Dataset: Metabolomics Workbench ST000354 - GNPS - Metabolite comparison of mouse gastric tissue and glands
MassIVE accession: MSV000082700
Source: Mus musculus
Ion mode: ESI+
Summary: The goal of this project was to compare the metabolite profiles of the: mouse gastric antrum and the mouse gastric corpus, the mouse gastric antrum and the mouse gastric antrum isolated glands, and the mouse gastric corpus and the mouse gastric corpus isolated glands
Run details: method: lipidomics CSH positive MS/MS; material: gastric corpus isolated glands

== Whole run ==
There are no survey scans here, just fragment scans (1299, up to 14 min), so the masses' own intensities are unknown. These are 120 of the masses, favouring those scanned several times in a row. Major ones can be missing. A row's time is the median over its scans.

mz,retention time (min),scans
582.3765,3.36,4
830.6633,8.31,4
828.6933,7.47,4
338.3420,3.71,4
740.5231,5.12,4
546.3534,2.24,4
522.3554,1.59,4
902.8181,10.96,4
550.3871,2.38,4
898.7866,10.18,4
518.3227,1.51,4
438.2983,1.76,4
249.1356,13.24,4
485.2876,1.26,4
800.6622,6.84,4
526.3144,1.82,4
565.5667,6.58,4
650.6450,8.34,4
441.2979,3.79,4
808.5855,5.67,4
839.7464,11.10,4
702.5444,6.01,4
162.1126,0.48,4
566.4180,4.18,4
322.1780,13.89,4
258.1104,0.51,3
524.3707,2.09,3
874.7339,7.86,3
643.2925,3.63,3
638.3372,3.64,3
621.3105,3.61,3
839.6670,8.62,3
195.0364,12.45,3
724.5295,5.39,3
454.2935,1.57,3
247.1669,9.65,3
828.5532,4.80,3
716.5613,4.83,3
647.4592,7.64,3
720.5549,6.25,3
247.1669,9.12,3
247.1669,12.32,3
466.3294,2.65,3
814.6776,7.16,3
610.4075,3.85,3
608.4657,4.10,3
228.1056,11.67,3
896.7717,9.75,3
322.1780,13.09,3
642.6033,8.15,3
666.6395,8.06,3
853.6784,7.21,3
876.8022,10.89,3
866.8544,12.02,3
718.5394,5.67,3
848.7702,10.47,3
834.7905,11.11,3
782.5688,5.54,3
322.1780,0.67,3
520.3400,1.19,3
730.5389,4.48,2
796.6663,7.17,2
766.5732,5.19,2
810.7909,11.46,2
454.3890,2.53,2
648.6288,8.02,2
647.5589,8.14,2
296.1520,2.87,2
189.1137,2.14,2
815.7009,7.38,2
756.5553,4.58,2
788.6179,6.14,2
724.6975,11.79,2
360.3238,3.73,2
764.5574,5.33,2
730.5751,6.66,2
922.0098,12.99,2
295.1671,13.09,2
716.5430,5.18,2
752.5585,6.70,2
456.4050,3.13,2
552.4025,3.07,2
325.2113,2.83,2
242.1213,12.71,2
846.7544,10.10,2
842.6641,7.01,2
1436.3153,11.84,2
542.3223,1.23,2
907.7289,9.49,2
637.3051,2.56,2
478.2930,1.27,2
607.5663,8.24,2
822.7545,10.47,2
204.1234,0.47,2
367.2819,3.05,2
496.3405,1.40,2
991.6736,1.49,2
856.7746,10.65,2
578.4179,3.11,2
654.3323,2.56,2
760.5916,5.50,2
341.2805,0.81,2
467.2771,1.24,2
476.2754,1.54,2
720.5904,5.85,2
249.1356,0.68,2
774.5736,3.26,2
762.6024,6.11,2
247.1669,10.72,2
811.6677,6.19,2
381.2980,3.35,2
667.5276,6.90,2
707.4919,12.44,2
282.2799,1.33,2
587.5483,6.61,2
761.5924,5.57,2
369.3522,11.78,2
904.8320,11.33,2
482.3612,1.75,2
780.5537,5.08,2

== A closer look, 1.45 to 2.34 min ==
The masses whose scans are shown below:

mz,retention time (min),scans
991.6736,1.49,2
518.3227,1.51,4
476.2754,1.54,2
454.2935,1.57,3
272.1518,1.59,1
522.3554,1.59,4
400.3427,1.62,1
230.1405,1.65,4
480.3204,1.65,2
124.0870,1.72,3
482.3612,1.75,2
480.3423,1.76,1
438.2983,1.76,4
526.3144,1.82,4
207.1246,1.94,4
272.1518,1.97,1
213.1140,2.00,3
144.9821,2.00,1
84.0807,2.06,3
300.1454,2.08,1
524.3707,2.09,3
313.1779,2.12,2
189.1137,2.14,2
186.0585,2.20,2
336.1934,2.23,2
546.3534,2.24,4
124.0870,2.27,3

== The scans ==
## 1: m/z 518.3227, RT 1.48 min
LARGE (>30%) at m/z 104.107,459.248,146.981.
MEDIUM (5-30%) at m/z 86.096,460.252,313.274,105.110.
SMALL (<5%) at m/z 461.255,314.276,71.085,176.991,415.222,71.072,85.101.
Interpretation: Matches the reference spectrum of LPC 16:0: C24H50NO7P, ion [M+Na]+. (lysophosphatidylcholine).
Peaks: 459.248 = C21H41NaO7P+ loss of C3H9N; 415.222 = C19H37NaO6P+; 313.274 = C19H37O3+; 146.981 = C2H5NaO4P+; 104.107 = C5H14NO+; 86.096 = C5H12N+; 71.085 = C5H11+

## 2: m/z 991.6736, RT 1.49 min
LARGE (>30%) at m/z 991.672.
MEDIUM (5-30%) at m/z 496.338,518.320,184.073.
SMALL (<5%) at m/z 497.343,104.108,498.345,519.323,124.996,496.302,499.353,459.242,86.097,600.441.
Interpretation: Elutes with scan 1, and together they fit one molecule, C24H50NO7P, as [M+Na]+ there and [2M+H]+ here. So this ion is probably C48H101N2O14P2+.
Peaks: 991.672 = C48H101N2O14P2+ (precursor); 496.302 = C23H47NO8P+; 184.073 = C5H15NO4P+; 104.108 = C5H14NO+; 86.097 = C5H12N+

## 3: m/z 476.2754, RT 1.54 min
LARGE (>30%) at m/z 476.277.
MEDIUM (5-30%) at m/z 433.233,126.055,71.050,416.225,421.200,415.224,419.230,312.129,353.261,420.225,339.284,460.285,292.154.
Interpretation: Ion formula C21H44NNaO7P+; adduct and structure open. A better scan would help confirm this.

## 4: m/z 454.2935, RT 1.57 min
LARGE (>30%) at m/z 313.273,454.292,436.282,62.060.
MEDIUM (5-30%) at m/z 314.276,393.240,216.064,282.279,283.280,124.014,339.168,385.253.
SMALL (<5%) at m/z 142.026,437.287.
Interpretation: Fragments are those of a lysophosphatidylethanolamine. Mass fits LPE 16:0, C21H44NO7P, as [M+H]+.
Peaks: 454.292 = C21H45NO7P+ (precursor); 436.282 = C21H43NO6P+ loss of H2O; 393.240 = C19H38O6P+ loss of C2H7NO; 313.273 = C19H37O3+; 282.279 = C18H36NO+; 216.064 = C5H15NO6P+; 142.026 = C2H9NO4P+; 62.060 = C2H8NO+

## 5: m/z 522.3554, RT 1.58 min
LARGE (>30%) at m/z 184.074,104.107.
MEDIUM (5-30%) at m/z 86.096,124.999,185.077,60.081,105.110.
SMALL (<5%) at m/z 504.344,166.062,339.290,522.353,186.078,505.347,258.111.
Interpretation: Lipid: LPC 18:1 (C26H52NO7P, [M+H]+). The chain is known only by its carbons and double bonds.
Peaks: 522.353 = C26H53NO7P+ (precursor); 184.074 = C5H15NO4P+; 124.999 = C2H6O4P+; 104.107 = C5H14NO+; 86.096 = C5H12N+; 60.081 = C3H10N+

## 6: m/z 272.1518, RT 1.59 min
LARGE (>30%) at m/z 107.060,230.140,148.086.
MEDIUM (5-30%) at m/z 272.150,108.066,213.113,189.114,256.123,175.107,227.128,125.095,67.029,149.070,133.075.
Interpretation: Neutral losses: C2H2O to 230.140. By mass alone: 148.086 C8H10N3+, 107.060 C6H7N2+, 67.029 C3H3N2+. Candidate ion formulas, none certain: C14H18N5O+, score 0.12.

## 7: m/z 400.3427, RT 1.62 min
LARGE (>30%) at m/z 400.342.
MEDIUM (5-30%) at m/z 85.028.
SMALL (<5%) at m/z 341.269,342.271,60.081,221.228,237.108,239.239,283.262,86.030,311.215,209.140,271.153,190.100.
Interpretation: Lipid: CAR 16:0 (C23H45NO4, [M+H]+).
Peaks: 400.342 = C23H46NO4+ (precursor); 341.269 = C20H37O4+ loss of C3H9N; 283.262 = C18H35O2+; 85.028 = C4H5O2+; 60.081 = C3H10N+

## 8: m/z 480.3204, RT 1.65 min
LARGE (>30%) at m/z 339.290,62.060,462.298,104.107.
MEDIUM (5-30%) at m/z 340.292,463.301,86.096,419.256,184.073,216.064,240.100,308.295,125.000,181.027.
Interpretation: By mass alone: 104.107 C5H14NO+, 86.096 C5H12N+, 62.060 C2H8NO+.

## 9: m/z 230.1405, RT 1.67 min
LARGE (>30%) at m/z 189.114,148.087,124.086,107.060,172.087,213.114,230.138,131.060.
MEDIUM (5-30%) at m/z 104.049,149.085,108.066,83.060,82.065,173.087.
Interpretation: Best ion formula, uncertain: C12H16N5+. (p = 0.70).
Peaks: 230.138 = C12H16N5+ (precursor); 213.114 = C12H13N4+ loss of NH3; 189.114 = C10H13N4+ loss of C2H3N; 172.087 = C10H10N3+ loss of C2H6N2; 148.087 = C8H10N3+ loss of C4H6N2; 131.060 = C8H7N2+ loss of C4H9N3; 124.086 = C6H10N3+; 107.060 = C6H7N2+; 104.049 = C7H6N+; 83.060 = C4H7N2+; 82.065 = C5H8N+

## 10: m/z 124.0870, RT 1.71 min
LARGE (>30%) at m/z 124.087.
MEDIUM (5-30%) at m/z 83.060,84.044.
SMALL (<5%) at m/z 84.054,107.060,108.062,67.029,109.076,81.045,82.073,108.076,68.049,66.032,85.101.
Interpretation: Ion formula C6H10N3+; adduct and structure open. A better scan would help confirm this.

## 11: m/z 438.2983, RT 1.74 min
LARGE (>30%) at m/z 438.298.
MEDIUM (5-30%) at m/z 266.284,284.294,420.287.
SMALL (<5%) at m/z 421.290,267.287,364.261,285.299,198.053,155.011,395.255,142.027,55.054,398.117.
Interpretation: C21H44NO6P, [M+H]+: LPE O-16:1 or an isomer (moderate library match).
Peaks: 438.298 = C21H45NO6P+ (precursor); 420.287 = C21H43NO5P+ loss of H2O; 364.261 = C18H39NO4P+ loss of C3H6O2; 284.294 = C18H38NO+; 266.284 = C18H36N+; 198.053 = C5H13NO5P+; 155.011 = C3H8O5P+

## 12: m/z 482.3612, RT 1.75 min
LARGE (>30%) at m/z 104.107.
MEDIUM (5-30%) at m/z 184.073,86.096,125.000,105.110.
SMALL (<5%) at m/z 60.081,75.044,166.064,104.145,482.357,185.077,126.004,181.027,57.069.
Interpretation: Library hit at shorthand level: LPC O-16:0 | C24H52NO6P | [M+H]+.
Peaks: 482.357 = C24H53NO6P+ (precursor); 184.073 = C5H15NO4P+; 125.000 = C2H6O4P+; 104.107 = C5H14NO+; 86.096 = C5H12N+; 75.044 = C3H7O2+; 60.081 = C3H10N+; 57.069 = C4H9+

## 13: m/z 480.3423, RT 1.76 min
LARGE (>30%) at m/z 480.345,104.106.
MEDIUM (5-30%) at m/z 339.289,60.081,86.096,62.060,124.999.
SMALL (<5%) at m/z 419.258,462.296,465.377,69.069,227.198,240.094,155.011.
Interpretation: By mass alone: 104.106 C5H14NO+, 86.096 C5H12N+, 62.060 C2H8NO+, 60.081 C3H10N+.

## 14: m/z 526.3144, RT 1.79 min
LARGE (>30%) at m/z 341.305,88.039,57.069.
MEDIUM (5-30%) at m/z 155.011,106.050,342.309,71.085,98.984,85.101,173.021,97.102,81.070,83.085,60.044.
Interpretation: A weak lead: LPS 18:0, C24H48NO9P, [M+H]+. (p = 0.68).
Peaks: 341.305 = C21H41O3+; 173.021 = C3H10O6P+; 155.011 = C3H8O5P+; 106.050 = C3H8NO3+; 98.984 = H4O4P+; 97.102 = C7H13+; 88.039 = C3H6NO2+; 85.101 = C6H13+; 83.085 = C6H11+; 81.070 = C6H9+; 71.085 = C5H11+; 60.044 = C2H6NO+; 57.069 = C4H9+

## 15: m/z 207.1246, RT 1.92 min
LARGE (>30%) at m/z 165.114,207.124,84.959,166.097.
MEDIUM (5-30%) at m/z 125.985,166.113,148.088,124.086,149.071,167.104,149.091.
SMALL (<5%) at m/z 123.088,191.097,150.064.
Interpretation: Ion formula C10H15N4O+; adduct and structure open. (p = 0.97).
Peaks: 207.124 = C10H15N4O+ (precursor); 166.097 = C8H12N3O+ loss of C2H3N; 165.114 = C8H13N4+ loss of C2H2O; 149.071 = C8H9N2O+ loss of C2H6N2; 124.086 = C6H10N3+ loss of C4H5NO

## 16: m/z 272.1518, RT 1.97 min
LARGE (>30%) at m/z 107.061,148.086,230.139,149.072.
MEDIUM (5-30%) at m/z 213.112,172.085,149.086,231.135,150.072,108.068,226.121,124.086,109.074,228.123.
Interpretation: By mass alone: 124.086 C6H10N3+, 107.061 C6H7N2+.

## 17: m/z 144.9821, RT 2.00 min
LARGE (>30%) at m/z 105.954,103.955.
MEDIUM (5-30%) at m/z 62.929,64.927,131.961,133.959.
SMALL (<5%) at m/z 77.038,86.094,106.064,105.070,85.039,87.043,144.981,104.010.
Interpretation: Likely inorganic or metal-containing ion. (p = 0.80)

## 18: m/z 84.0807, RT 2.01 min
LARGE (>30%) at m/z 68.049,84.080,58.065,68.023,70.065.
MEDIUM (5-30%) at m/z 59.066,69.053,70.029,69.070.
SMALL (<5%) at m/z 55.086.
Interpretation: Ion formula C5H10N+; adduct and structure open. (p = 0.98).
Ranked candidates: 1-methyl-1-azoniabicyclo[1.1.1]pentane, C[N+]12CC(C1)C2 as [M]+, p=0.05; 1-methyl-2-methylideneazetidine, C=C1CCN1C as [M+H]+, p=0.05; 1-Methylpyrrolinium, C[N+]1=CCCC1 as [M]+, p=0.04; other, p=0.86
Peaks: 84.080 = C5H10N+ (precursor); 70.065 = C4H8N+ loss of CH2; 68.049 = C4H6N+ loss of CH4; 58.065 = C3H8N+ loss of C2H2

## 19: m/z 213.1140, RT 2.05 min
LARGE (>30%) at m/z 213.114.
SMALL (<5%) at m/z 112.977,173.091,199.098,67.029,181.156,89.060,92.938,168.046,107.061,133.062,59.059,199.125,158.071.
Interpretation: Best ion formula, uncertain: C12H13N4+. A better scan would help confirm this.

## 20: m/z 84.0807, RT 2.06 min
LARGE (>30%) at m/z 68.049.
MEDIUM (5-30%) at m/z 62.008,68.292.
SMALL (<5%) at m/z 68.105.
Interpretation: Likely formula C5H9N ([M+H]+, ion C5H10N+). A better scan would help confirm this. (p = 0.74).
Ranked candidates for C5H9N [M+H]+: Pivalonitrile, CC(C)(C)C#N, p=0.14; 1-Piperideine, C1=NCCCC1, p=0.10; 2-methyl-1-pyrroline, CC1=NCCC1, p=0.04; other, p=0.72
Peaks: 68.049 = C4H6N+ loss of CH4

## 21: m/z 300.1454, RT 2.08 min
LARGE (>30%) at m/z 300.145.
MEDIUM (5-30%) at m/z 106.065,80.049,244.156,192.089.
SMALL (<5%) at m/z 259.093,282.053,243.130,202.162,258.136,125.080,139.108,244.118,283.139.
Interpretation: By mass alone: 106.065 C7H8N+, 80.049 C5H6N+.

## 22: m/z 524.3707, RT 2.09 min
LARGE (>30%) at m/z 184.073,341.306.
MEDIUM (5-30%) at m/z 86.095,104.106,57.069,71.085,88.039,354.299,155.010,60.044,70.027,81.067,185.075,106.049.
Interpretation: Lipid: LPC 18:0 (C26H54NO7P, [M+H]+).
Peaks: 354.299 = C21H40NO3+; 341.306 = C21H41O3+; 184.073 = C5H15NO4P+; 155.010 = C3H8O5P+; 104.106 = C5H14NO+; 88.039 = C3H6NO2+; 71.085 = C5H11+; 60.044 = C2H6NO+

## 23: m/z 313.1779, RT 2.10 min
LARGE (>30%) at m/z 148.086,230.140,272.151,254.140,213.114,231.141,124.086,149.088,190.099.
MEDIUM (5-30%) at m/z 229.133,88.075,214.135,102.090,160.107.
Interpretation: Not annotated.

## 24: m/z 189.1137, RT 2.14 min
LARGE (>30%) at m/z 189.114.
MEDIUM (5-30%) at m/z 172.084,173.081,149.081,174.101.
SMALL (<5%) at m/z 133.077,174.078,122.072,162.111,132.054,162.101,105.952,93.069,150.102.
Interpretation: Best ion formula, uncertain: C10H13N4+. A better scan would help confirm this.

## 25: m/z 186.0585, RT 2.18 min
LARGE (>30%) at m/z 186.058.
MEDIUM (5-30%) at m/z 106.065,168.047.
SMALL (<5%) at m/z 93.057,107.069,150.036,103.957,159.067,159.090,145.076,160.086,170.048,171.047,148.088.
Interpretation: Likely formula C8H11NO2S ([M+H]+, ion C8H12NO2S+). (p = 0.93). Likely class: Pyridines and derivatives. A better scan would help confirm this.
Peaks: 186.058 = C8H12NO2S+ (precursor); 168.047 = C8H10NOS+ loss of H2O; 106.065 = C7H8N+ loss of CH4O2S; 93.057 = C6H7N+•

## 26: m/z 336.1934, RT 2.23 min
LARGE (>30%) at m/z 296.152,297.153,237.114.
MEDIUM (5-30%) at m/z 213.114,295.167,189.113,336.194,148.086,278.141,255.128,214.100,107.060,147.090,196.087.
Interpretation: By mass alone: 107.060 C6H7N2+.

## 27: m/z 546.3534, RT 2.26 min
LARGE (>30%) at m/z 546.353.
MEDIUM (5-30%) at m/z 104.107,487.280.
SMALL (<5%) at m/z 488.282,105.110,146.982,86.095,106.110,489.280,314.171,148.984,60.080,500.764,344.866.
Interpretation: Lipid LPC 18:0 (C26H54NO7P, [M+Na]+), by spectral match. Class: lysophosphatidylcholine.
Peaks: 546.353 = C26H54NNaO7P+ (precursor); 487.280 = C23H45NaO7P+ loss of C3H9N; 146.982 = C2H5NaO4P+; 104.107 = C5H14NO+

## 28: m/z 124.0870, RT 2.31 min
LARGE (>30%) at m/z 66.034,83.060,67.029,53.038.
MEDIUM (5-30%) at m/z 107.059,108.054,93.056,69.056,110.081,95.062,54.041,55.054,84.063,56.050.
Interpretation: Ion formula C6H10N3+; adduct and structure open. (p = 1.00). Likely class: Diazines.
Peaks: 83.060 = C4H7N2+ loss of C2H3N; 67.029 = C3H3N2+ loss of C3H7N; 66.034 = C4H4N+ loss of C2H6N2; 56.050 = C3H6N+ loss of C3H4N2; 55.054 = C4H7+ loss of C2H3N3; 53.038 = C4H5+ loss of C2H5N3

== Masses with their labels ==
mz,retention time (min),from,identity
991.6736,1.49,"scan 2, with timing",probably [2M+H]+ of the molecule that gives 518.3227 (putatively LPC 16:0)
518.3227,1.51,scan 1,"putatively LPC 16:0, C24H50NO7P [M+Na]+"
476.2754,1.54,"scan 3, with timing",probably [M+Na]+ of the molecule that gives 454.2935 (LPE 16:0)
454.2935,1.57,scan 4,"LPE 16:0, C21H44NO7P [M+H]+"
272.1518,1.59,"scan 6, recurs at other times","unknown (perhaps background, or a peak's tail)"
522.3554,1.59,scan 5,"LPC 18:1, C26H52NO7P [M+H]+"
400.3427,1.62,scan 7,"CAR 16:0, C23H45NO4 [M+H]+"
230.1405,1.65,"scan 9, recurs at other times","tentatively C12H16N5+ (perhaps background, or a peak's tail)"
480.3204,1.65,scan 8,unknown
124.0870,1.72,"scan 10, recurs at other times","probably C6H10N3+ (perhaps background, or a peak's tail)"
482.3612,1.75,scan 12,"putatively LPC O-16:0, C24H52NO6P [M+H]+"
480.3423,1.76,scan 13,unknown
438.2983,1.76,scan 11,"tentatively LPE O-16:1 or an isomer, C21H44NO6P [M+H]+"
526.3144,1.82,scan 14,"tentatively LPS 18:0, C24H48NO9P [M+H]+"
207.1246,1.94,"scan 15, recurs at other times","C10H15N4O+ (perhaps background, or a peak's tail)"
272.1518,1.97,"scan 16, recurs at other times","unknown (perhaps background, or a peak's tail)"
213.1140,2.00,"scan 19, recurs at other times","tentatively C12H13N4+ (perhaps background, or a peak's tail)"
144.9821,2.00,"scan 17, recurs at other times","probably an inorganic or metal-containing ion (perhaps background, or a peak's tail)"
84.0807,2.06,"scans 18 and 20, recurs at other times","probably C5H9N [M+H]+ (perhaps background, or a peak's tail)"
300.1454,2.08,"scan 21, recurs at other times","unknown (perhaps background, or a peak's tail)"
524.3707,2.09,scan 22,"LPC 18:0, C26H54NO7P [M+H]+"
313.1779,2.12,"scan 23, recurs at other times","unknown (perhaps background, or a peak's tail)"
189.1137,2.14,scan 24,tentatively C10H13N4+
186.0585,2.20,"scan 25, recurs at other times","probably C8H11NO2S [M+H]+ (perhaps background, or a peak's tail)"
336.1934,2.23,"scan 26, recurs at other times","unknown (perhaps background, or a peak's tail)"
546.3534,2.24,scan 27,"putatively LPC 18:0, C26H54NO7P [M+Na]+"
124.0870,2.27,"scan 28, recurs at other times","C6H10N3+ (perhaps background, or a peak's tail)"

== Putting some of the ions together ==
- At 1.51 min, 2 masses probably come from one molecule, putatively LPC 16:0 (C24H50NO7P): 518.3227 [M+Na]+ and 991.6736 [2M+H]+.
- At 1.57 min, 2 masses probably come from one molecule, LPE 16:0 (C21H44NO7P): 454.2935 [M+H]+ and 476.2754 [M+Na]+.